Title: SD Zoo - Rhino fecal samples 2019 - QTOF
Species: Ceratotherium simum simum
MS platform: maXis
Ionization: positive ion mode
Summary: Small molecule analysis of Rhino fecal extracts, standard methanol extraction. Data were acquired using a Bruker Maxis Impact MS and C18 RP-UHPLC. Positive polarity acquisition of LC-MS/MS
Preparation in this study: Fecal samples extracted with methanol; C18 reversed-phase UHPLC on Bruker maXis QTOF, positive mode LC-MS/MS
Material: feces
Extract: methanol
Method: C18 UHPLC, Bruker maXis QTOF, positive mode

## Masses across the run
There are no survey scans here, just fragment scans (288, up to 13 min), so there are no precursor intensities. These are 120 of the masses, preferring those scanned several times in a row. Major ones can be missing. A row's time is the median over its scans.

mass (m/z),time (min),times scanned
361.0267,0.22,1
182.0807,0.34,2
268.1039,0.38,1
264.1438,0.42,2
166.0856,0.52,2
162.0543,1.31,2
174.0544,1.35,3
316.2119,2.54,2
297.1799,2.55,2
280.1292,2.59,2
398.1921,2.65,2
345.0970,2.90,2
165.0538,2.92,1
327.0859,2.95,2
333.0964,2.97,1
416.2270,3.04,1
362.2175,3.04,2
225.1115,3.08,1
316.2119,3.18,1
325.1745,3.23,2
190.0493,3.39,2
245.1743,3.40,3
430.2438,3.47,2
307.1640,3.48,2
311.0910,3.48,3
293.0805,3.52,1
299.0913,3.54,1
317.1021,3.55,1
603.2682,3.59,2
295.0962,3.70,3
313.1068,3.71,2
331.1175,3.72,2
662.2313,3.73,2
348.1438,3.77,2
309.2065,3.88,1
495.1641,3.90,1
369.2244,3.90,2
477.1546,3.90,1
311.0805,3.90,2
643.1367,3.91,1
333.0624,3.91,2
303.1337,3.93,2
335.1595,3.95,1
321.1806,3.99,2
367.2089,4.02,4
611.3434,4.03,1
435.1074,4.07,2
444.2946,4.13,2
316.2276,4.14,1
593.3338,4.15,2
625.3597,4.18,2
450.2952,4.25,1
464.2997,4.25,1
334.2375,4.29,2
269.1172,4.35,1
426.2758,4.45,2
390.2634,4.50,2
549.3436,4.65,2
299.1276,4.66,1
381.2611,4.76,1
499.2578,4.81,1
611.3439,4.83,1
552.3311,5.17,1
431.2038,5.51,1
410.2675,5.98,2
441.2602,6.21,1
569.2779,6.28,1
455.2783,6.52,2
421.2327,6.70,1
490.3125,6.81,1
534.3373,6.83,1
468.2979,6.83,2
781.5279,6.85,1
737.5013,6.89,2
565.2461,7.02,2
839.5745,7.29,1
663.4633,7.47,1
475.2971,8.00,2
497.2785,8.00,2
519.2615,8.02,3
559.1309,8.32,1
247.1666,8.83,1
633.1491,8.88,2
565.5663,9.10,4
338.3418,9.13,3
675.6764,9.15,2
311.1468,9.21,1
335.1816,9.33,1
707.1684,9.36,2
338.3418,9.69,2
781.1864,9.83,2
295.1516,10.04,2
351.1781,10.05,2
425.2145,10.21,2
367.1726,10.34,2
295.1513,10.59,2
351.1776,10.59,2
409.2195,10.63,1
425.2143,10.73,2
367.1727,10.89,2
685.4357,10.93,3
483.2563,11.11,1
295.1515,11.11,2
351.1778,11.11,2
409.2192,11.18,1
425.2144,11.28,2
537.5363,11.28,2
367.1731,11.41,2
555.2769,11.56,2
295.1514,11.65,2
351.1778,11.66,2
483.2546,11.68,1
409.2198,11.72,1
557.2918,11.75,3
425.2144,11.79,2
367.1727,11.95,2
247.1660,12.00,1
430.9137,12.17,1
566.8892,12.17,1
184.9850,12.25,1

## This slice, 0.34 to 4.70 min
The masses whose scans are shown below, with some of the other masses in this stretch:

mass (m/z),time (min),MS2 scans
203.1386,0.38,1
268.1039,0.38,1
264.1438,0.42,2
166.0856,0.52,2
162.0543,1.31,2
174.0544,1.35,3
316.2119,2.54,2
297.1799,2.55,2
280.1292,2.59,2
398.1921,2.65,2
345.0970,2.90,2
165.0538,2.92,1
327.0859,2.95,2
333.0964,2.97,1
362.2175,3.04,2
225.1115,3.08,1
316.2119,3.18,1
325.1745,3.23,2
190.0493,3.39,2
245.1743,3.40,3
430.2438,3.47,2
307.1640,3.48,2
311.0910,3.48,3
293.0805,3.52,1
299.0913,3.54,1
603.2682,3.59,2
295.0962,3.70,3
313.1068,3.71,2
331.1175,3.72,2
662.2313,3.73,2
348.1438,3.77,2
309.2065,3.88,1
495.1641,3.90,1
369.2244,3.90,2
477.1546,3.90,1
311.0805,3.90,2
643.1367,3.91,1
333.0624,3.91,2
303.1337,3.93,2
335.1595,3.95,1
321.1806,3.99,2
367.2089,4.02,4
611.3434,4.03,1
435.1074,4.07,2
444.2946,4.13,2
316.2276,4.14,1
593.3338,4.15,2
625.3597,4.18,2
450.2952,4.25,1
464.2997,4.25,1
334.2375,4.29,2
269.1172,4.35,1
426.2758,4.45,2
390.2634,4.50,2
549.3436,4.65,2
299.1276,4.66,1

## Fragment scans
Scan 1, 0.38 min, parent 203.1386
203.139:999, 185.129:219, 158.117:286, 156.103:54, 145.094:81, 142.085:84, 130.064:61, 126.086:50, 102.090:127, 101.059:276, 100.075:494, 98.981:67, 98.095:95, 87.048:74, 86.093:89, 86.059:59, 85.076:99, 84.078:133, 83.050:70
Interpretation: Ion C9H19N2O3+, likely [M+H]+ of C9H18N2O3; structure open.
Peak formulas, by exact mass:
203.139 C9H19N2O3+ precursor
185.129 C9H17N2O2+ (loss of H2O)
158.117 C8H16NO2+ (loss of CH3NO)
142.085 C7H12NO2+ (loss of C2H7NO)
102.090 C5H12NO+
101.059 C5H9O2+
100.075 C5H10NO+
98.095 C6H12N+
86.059 C4H8NO+
85.076 C4H9N2+

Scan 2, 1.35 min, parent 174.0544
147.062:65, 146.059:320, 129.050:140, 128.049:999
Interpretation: Tentatively 2-quinolinecarboxylic acid, O=C(O)c1ccc2ccccc2n1 (C10H7NO2, [M+H]+).
Peak formulas, by exact mass:
146.059 C9H8NO+ (loss of CO)
128.049 C9H6N+ (loss of CH2O2)
Possible structures for C10H7NO2 [M+H]+ (probability):
2-quinolinecarboxylic acid, O=C(O)c1ccc2ccccc2n1 0.64
other 0.36

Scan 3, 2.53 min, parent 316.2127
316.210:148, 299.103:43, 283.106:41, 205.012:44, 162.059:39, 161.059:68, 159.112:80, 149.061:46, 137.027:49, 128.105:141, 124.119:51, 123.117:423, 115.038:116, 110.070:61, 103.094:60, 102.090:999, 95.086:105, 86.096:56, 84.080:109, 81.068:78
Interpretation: Ion C16H30NO5+, likely [M+H]+ of C16H29NO5; structure open.
Peak formulas, by exact mass:
316.210 C16H30NO5+ precursor
161.059 C10H9O2+
128.105 C7H14NO+
123.117 C9H15+
115.038 C5H7O3+
102.090 C5H12NO+
95.086 C7H11+
86.096 C5H12N+
84.080 C5H10N+
81.068 C6H9+
Possible structures for C16H29NO5 [M+H]+ (probability):
COC(=O)CCC(=O)OCCN1C(C)(C)CC(O)CC1(C)C 0.11
CC1(C)CC(OC(=O)CCCC(=O)O)CC(C)(C)N1CCO (in silico) 0.03
COC(=O)CCC(=O)OC1CC(C)(C)N(CCO)C(C)(C)C1 (in silico) 0.03
other 0.83

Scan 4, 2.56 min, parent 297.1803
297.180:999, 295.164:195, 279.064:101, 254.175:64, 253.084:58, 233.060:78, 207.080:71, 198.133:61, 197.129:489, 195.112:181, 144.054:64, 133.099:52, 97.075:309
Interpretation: Composition C15H25N2O4+; not identified further. This scan alone may not settle the call.

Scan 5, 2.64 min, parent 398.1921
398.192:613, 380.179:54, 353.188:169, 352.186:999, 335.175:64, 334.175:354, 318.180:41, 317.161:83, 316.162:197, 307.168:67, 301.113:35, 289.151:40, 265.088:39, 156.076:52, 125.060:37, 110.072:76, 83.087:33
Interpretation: Candidate ion formulas, none certain: C19H32N3O2S2+, score 0.14. Losses from the precursor: CH2O2 to 352.186, CH2O2 + H2O to 334.175.

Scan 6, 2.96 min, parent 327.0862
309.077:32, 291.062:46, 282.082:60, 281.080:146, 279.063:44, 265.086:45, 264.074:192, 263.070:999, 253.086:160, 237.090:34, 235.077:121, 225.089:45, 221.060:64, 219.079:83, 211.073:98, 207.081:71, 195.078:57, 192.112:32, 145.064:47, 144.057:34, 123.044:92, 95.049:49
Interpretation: Ion C18H15O6+, likely [M+H]+ of C18H14O6; structure open.
Peak formulas, by exact mass:
291.062 C18H11O4+ (loss of 2 H2O)
281.080 C17H13O4+ (loss of CH2O2)
279.063 C17H11O4+ (loss of CH4O2)
265.086 C17H13O3+ (loss of CH2O3)
263.070 C17H11O3+ (loss of CH2O2 + H2O)
253.086 C16H13O3+ (loss of C2H2O3)
225.089 C15H13O2+
221.060 C15H9O2+
219.079 C16H11O+
211.073 C14H11O2+
145.064 C10H9O+
123.044 C7H7O2+
95.049 C6H7O+

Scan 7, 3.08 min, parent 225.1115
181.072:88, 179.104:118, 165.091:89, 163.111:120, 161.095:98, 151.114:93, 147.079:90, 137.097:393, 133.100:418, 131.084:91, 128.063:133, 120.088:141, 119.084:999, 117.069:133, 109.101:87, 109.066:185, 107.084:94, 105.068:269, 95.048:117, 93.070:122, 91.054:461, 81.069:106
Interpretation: Composition C12H17O4+; not identified further.
Peak formulas, by exact mass:
179.104 C11H15O2+ (loss of CH2O2)
165.091 C10H13O2+ (loss of C2H4O2)
163.111 C11H15O+ (loss of CH2O3)
161.095 C11H13O+ (loss of CH2O2 + H2O)
147.079 C10H11O+ (loss of C2H6O3)
133.100 C10H13+ (loss of C2H4O4)
131.084 C10H11+ (loss of C2H6O4)
119.084 C9H11+
117.069 C9H9+
109.101 C8H13+
107.084 C8H11+
105.068 C8H9+
95.048 C6H7O+
93.070 C7H9+
91.054 C7H7+
81.069 C6H9+

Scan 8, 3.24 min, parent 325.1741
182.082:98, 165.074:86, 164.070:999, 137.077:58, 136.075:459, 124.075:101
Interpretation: Ion formula probably C16H25N2O5+. This scan alone may not settle the call.
Peak formulas, by exact mass:
164.070 C9H10NO2+
136.075 C8H10NO+
124.075 C7H10NO+

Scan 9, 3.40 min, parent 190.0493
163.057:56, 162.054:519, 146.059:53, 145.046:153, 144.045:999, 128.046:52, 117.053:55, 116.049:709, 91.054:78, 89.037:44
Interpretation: Tentatively Kynurenic acid, O=C(O)c1cc(=O)c2ccccc2[nH]1 or a related isomer (C10H7NO3, [M+H]+). Likely class: Quinolines and derivatives.
Peak formulas, by exact mass:
162.054 C9H8NO2+ (loss of CO)
146.059 C9H8NO+ (loss of CO2)
144.045 C9H6NO+ (loss of CH2O2)
116.049 C8H6N+ (loss of C2H2O3)
91.054 C7H7+ (loss of C3HNO3)
Possible structures for C10H7NO3 [M+H]+ (probability):
Kynurenic acid, O=C(O)c1cc(=O)c2ccccc2[nH]1 0.48
8-hydroxy-2-quinolinecarboxylic acid, O=C(O)c1ccc2cccc(O)c2n1 0.05
other 0.47

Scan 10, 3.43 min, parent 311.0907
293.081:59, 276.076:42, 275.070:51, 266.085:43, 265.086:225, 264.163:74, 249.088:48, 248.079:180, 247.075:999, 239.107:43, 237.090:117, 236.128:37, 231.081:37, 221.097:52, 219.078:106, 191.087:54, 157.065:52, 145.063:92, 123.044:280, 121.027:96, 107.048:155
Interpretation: Ion C18H15O5+, likely [M+H]+ of C18H14O5; structure open.
Peak formulas, by exact mass:
293.081 C18H13O4+ (loss of H2O)
275.070 C18H11O3+ (loss of 2 H2O)
265.086 C17H13O3+ (loss of CH2O2)
249.088 C17H13O2+ (loss of CH2O3)
247.075 C17H11O2+ (loss of CH2O2 + H2O)
239.107 C16H15O2+ (loss of C2O3)
237.090 C16H13O2+ (loss of C2H2O3)
219.078 C16H11O+ (loss of C2H4O4)
157.065 C11H9O+
145.063 C10H9O+
123.044 C7H7O2+
121.027 C7H5O2+
107.048 C7H7O+

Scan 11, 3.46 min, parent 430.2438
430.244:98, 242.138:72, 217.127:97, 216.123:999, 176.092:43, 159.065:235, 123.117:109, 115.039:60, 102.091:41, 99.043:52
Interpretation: Likely COC(=O)CCC(=O)OCCN1C(C)(C)CC(OC(=O)CCC(=O)OC)CC1(C)C (C21H35NO8, [M+H]+).
Peak formulas, by exact mass:
430.244 C21H36NO8+ precursor
242.138 C12H20NO4+
216.123 C10H18NO4+
176.092 C7H14NO4+
159.065 C7H11O4+ (piece *CCOC(=O)CCC(=O)OC)
123.117 C9H15+
115.039 C5H7O3+ (piece *C(=O)CCC(=O)OC)
102.091 C5H12NO+
99.043 C5H7O2+
Possible structures for C21H35NO8 [M+H]+ (probability):
COC(=O)CCC(=O)OCCN1C(C)(C)CC(OC(=O)CCC(=O)OC)CC1(C)C 0.78
other 0.22

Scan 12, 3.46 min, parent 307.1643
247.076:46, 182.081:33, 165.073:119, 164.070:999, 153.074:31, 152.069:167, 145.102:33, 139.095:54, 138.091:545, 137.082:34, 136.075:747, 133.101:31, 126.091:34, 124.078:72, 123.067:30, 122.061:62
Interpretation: Ion formula probably C16H23N2O4+. This scan alone may not settle the call.
Peak formulas, by exact mass:
164.070 C9H10NO2+
152.069 C8H10NO2+
138.091 C8H12NO+
136.075 C8H10NO+
122.061 C7H8NO+

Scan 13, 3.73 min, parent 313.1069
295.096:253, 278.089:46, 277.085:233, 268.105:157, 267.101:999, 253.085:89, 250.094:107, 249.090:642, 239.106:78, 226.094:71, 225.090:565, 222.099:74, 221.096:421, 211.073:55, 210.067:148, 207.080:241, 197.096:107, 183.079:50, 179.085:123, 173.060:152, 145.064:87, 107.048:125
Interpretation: Ion C18H17O5+, likely [M+H]+ of C18H16O5; structure open.
Peak formulas, by exact mass:
295.096 C18H15O4+ (loss of H2O)
277.085 C18H13O3+ (loss of 2 H2O)
267.101 C17H15O3+ (loss of CH2O2)
253.085 C16H13O3+ (loss of C2H4O2)
249.090 C17H13O2+ (loss of CH2O2 + H2O)
239.106 C16H15O2+ (loss of C2H2O3)
225.090 C15H13O2+ (loss of C3H4O3)
221.096 C16H13O+ (loss of C2H4O4)
207.080 C15H11O+
197.096 C14H13O+
183.079 C13H11O+
179.085 C14H11+
173.060 C11H9O2+
145.064 C10H9O+
107.048 C7H7O+

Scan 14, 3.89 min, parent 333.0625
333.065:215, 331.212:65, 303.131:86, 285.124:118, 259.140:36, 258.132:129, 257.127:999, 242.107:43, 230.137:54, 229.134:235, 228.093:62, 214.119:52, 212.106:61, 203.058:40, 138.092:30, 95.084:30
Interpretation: Composition C12H14N4NaO4S+; not identified further. Another ion of the same compound would help confirm this. Much of the strong signal is not assigned to this ion.

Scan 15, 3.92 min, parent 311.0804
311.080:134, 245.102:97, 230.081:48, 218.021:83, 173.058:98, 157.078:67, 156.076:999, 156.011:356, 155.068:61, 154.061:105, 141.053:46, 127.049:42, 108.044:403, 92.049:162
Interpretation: Composition C12H15N4O4S+; not identified further.
Peak formulas, by exact mass:
311.080 C12H15N4O4S+ precursor
245.102 C12H13N4O2+ (loss of H2O2S)
218.021 C6H8N3O4S+ (loss of C6H7N)
156.076 C6H10N3O2+
156.011 C6H6NO2S+
154.061 C6H8N3O2+
141.053 C7H9O3+
127.049 C5H7N2O2+
108.044 C6H6NO+
92.049 C6H6N+

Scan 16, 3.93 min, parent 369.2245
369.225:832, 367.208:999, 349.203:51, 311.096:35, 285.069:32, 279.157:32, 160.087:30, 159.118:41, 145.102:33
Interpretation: Ion formula probably C18H34NaO6+. This scan alone may not settle the call.

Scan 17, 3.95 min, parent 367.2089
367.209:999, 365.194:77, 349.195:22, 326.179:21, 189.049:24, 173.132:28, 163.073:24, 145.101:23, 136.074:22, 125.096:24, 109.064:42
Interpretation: Ion formula probably C18H32NaO6+. This scan alone may not settle the call.
Peak formulas, by exact mass:
367.209 C18H32NaO6+ precursor
349.195 C18H30NaO5+ (loss of H2O)
173.132 C13H17+
145.101 C11H13+
125.096 C8H13O+
109.064 C7H9O+

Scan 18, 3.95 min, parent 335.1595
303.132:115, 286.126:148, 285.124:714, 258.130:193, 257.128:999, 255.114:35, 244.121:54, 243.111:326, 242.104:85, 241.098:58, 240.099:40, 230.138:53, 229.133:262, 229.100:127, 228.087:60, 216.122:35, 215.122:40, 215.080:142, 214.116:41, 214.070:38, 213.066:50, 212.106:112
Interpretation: Ion C17H23N2O5+, likely [M+H]+ of C17H22N2O5; structure open.
Peak formulas, by exact mass:
303.132 C16H19N2O4+ (loss of CH4O)
285.124 C16H17N2O3+
257.128 C15H17N2O2+ (loss of C2H6O3)
243.111 C14H15N2O2+ (loss of C3H8O3)
241.098 C14H13N2O2+
240.099 C15H14NO2+
229.133 C14H17N2O+
228.087 C10H14NO5+
215.080 C12H11N2O2+
212.106 C14H14NO+

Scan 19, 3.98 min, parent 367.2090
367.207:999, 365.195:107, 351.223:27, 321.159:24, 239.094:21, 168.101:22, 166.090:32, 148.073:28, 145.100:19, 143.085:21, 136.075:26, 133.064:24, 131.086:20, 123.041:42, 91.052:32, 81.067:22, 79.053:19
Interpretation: Ion formula probably C18H32NaO6+. This scan alone may not settle the call.

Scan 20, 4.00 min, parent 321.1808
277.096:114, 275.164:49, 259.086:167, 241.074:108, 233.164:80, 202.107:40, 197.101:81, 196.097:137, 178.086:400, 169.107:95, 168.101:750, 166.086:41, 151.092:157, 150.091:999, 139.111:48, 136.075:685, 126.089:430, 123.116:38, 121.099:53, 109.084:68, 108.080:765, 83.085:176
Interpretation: Ion C17H25N2O4+, likely [M+H]+ of C17H24N2O4; structure open.
Peak formulas, by exact mass:
233.164 C14H21N2O+ (loss of C3H4O3)
202.107 C9H16NO4+
196.097 C10H14NO3+
178.086 C10H12NO2+
168.101 C9H14NO2+
166.086 C9H12NO2+
150.091 C9H12NO+
139.111 C9H15O+
136.075 C8H10NO+
126.089 C7H12NO+
108.080 C7H10N+
83.085 C6H11+

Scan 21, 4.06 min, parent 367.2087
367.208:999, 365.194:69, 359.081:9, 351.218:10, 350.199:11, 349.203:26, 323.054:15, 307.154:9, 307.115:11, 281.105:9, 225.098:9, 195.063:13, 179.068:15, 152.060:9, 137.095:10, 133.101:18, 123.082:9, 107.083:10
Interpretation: Ion formula probably C18H32NaO6+. This scan alone may not settle the call.

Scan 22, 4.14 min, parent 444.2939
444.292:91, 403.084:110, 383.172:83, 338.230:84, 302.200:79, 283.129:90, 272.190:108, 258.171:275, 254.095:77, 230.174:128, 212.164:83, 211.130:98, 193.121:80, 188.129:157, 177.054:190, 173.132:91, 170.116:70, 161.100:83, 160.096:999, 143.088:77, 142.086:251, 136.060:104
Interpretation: Composition C23H42NO7+; not identified further. This scan alone may not settle the call.
Peak formulas, by exact mass:
444.292 C23H42NO7+ precursor
338.230 C19H32NO4+
258.171 C13H24NO4+
230.174 C12H24NO3+
212.164 C12H22NO2+
211.130 C12H19O3+
193.121 C12H17O2+
177.054 C10H9O3+
173.132 C13H17+
170.116 C9H16NO2+
160.096 C7H14NO3+
142.086 C7H12NO2+
136.060 C4H10NO4+

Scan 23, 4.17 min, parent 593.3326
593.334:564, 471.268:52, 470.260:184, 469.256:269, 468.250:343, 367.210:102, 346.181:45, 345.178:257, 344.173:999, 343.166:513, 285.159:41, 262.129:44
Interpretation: Ion C33H45N4O6+, likely [M+H]+ of C33H44N4O6; structure open.
Peak formulas, by exact mass:
593.334 C33H45N4O6+ precursor
471.268 C28H39O6+
470.260 C26H36N3O5+
469.256 C28H37O6+
344.173 C22H22N3O+
343.166 C24H23O2+
285.159 C17H21N2O2+
Possible structures for C33H44N4O6 [M+H]+ (probability):
CCC1=C(C)C(=O)NC1CC1=NC(=Cc2[nH]c(CC3NC(=O)C(CC)C3C)c(C)c2CCC(=O)O)C(CCC(=O)O)=C1C (in silico) 0.12
CCC=C(C)C(Cc1[nH]c(C=C2N=C(CC3NC(=O)C(C)=C3CC)C(C)=C2CCC(=O)O)c(CCC(=O)O)c1C)NC=O 0.04
other 0.84

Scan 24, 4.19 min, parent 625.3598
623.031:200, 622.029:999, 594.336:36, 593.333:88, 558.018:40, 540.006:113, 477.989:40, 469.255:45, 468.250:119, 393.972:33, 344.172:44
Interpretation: Composition C34H49N4O7+; not identified further. This scan alone may not settle the call. Much of the strong signal is not assigned to this ion.

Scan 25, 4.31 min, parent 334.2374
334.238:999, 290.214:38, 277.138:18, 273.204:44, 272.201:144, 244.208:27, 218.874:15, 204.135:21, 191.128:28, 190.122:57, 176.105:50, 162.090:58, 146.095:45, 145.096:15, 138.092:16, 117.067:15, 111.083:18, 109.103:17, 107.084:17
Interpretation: Ion C20H32NO3+, likely [M+H]+ of C20H31NO3; structure open.
Peak formulas, by exact mass:
334.238 C20H32NO3+ precursor
272.201 C18H26NO+ (loss of C2H6O2)
190.122 C12H16NO+
176.105 C11H14NO+
162.090 C10H12NO+
146.095 C10H12N+
138.092 C8H12NO+
107.084 C8H11+

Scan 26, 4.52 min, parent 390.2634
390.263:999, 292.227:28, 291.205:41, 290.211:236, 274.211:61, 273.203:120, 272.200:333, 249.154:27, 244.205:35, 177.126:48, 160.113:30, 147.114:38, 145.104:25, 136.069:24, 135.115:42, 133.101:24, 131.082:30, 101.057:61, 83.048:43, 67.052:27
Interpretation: Ion C23H36NO4+, likely [M+H]+ of C23H35NO4; structure open.
Peak formulas, by exact mass:
390.263 C23H36NO4+ precursor
292.227 C18H30NO2+ (loss of C5H6O2)
290.211 C18H28NO2+
272.200 C18H26NO+
244.205 C17H26N+
177.126 C12H17O+
135.115 C10H15+
133.101 C10H13+
83.048 C5H7O+

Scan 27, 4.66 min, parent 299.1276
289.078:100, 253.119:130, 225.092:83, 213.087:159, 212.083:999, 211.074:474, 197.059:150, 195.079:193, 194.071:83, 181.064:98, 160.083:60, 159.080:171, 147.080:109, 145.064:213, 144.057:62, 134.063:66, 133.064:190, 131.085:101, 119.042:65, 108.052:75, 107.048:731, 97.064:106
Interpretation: Best formula C18H18O4 as [M+H]+; not identified further.
Peak formulas, by exact mass:
253.119 C17H17O2+ (loss of CH2O2)
225.092 C15H13O2+ (loss of C3H6O2)
211.074 C14H11O2+ (loss of C4H8O2)
197.059 C13H9O2+
195.079 C14H11O+
181.064 C13H9O+
159.080 C11H11O+
147.080 C10H11O+
145.064 C10H9O+
133.064 C9H9O+
131.085 C10H11+
107.048 C7H7O+
97.064 C6H9O+

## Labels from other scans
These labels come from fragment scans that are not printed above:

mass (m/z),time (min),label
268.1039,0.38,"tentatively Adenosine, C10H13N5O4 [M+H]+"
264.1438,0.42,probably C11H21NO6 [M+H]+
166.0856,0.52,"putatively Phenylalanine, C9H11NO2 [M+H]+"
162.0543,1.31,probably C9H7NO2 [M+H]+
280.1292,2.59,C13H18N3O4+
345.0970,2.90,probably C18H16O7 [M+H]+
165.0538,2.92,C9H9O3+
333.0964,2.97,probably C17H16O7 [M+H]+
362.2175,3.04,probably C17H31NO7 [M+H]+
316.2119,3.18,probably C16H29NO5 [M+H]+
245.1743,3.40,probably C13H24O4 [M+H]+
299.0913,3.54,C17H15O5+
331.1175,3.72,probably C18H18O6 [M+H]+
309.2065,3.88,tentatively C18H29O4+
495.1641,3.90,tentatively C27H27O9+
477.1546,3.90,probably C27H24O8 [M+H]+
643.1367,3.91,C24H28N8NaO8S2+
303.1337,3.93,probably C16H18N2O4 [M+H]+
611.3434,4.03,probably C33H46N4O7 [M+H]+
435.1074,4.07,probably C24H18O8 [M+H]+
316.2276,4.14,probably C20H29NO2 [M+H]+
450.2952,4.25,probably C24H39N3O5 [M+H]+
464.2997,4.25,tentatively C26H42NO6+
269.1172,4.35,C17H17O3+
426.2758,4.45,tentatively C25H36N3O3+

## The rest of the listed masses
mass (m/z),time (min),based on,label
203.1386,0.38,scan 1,probably C9H18N2O3 [M+H]+
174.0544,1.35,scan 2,"tentatively 2-quinolinecarboxylic acid, C10H7NO2 [M+H]+"
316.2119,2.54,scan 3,probably C16H29NO5 [M+H]+
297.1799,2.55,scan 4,probably C15H25N2O4+
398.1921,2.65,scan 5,unknown
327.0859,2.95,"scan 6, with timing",probably [M+H-H2O]+ of the molecule that gives 345.0970 (C18H16O7)
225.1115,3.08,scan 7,C12H17O4+
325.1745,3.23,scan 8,tentatively C16H25N2O5+
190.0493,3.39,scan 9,"tentatively Kynurenic acid or an isomer, C10H7NO3 [M+H]+"
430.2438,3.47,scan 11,"likely COC(=O)CCC(=O)OCCN1C(C)(C)CC(OC(=O)CCC(=O)OC)CC1(C)C, C21H35NO8 [M+H]+, usually a lab contaminant"
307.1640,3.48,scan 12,tentatively C16H23N2O4+
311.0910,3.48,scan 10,probably C18H14O5 [M+H]+
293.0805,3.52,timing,probably [M+H-H2O]+ of the molecule that gives 311.0910 (C18H14O5)
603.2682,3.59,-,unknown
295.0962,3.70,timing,probably [M+H-2H2O]+ of the molecule that gives 331.1175 (C18H18O6)
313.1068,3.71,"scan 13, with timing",probably [M+H-H2O]+ of the molecule that gives 331.1175 (C18H18O6)
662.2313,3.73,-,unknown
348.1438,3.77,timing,probably [M+NH4]+ of the molecule that gives 331.1175 (C18H18O6)
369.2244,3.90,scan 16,tentatively C18H34NaO6+
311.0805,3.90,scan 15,C12H15N4O4S+
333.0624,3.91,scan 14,probably C12H14N4NaO4S+ (the spectrum may be mixed)
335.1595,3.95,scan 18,probably C17H22N2O5 [M+H]+
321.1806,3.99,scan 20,probably C17H24N2O4 [M+H]+
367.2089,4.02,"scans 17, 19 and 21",tentatively C18H32NaO6+
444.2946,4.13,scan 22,probably C23H42NO7+
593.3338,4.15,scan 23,probably C33H44N4O6 [M+H]+
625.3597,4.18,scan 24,probably C34H49N4O7+ (the spectrum may be mixed)
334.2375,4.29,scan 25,probably C20H31NO3 [M+H]+
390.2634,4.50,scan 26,probably C23H35NO4 [M+H]+
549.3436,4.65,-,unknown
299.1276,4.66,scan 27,probably C18H18O4 [M+H]+

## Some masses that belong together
- At 2.90 min, 2 masses probably come from one molecule, C18H16O7: 345.0970 [M+H]+ and 327.0859 [M+H-H2O]+.
- At 3.48 min, 2 masses probably come from one molecule, C18H14O5: 311.0910 [M+H]+ and 293.0805 [M+H-H2O]+.
- At 3.72 min, 4 masses probably come from one molecule, C18H18O6: 331.1175 [M+H]+, 348.1438 [M+NH4]+, 313.1068 [M+H-H2O]+ and 295.0962 [M+H-2H2O]+.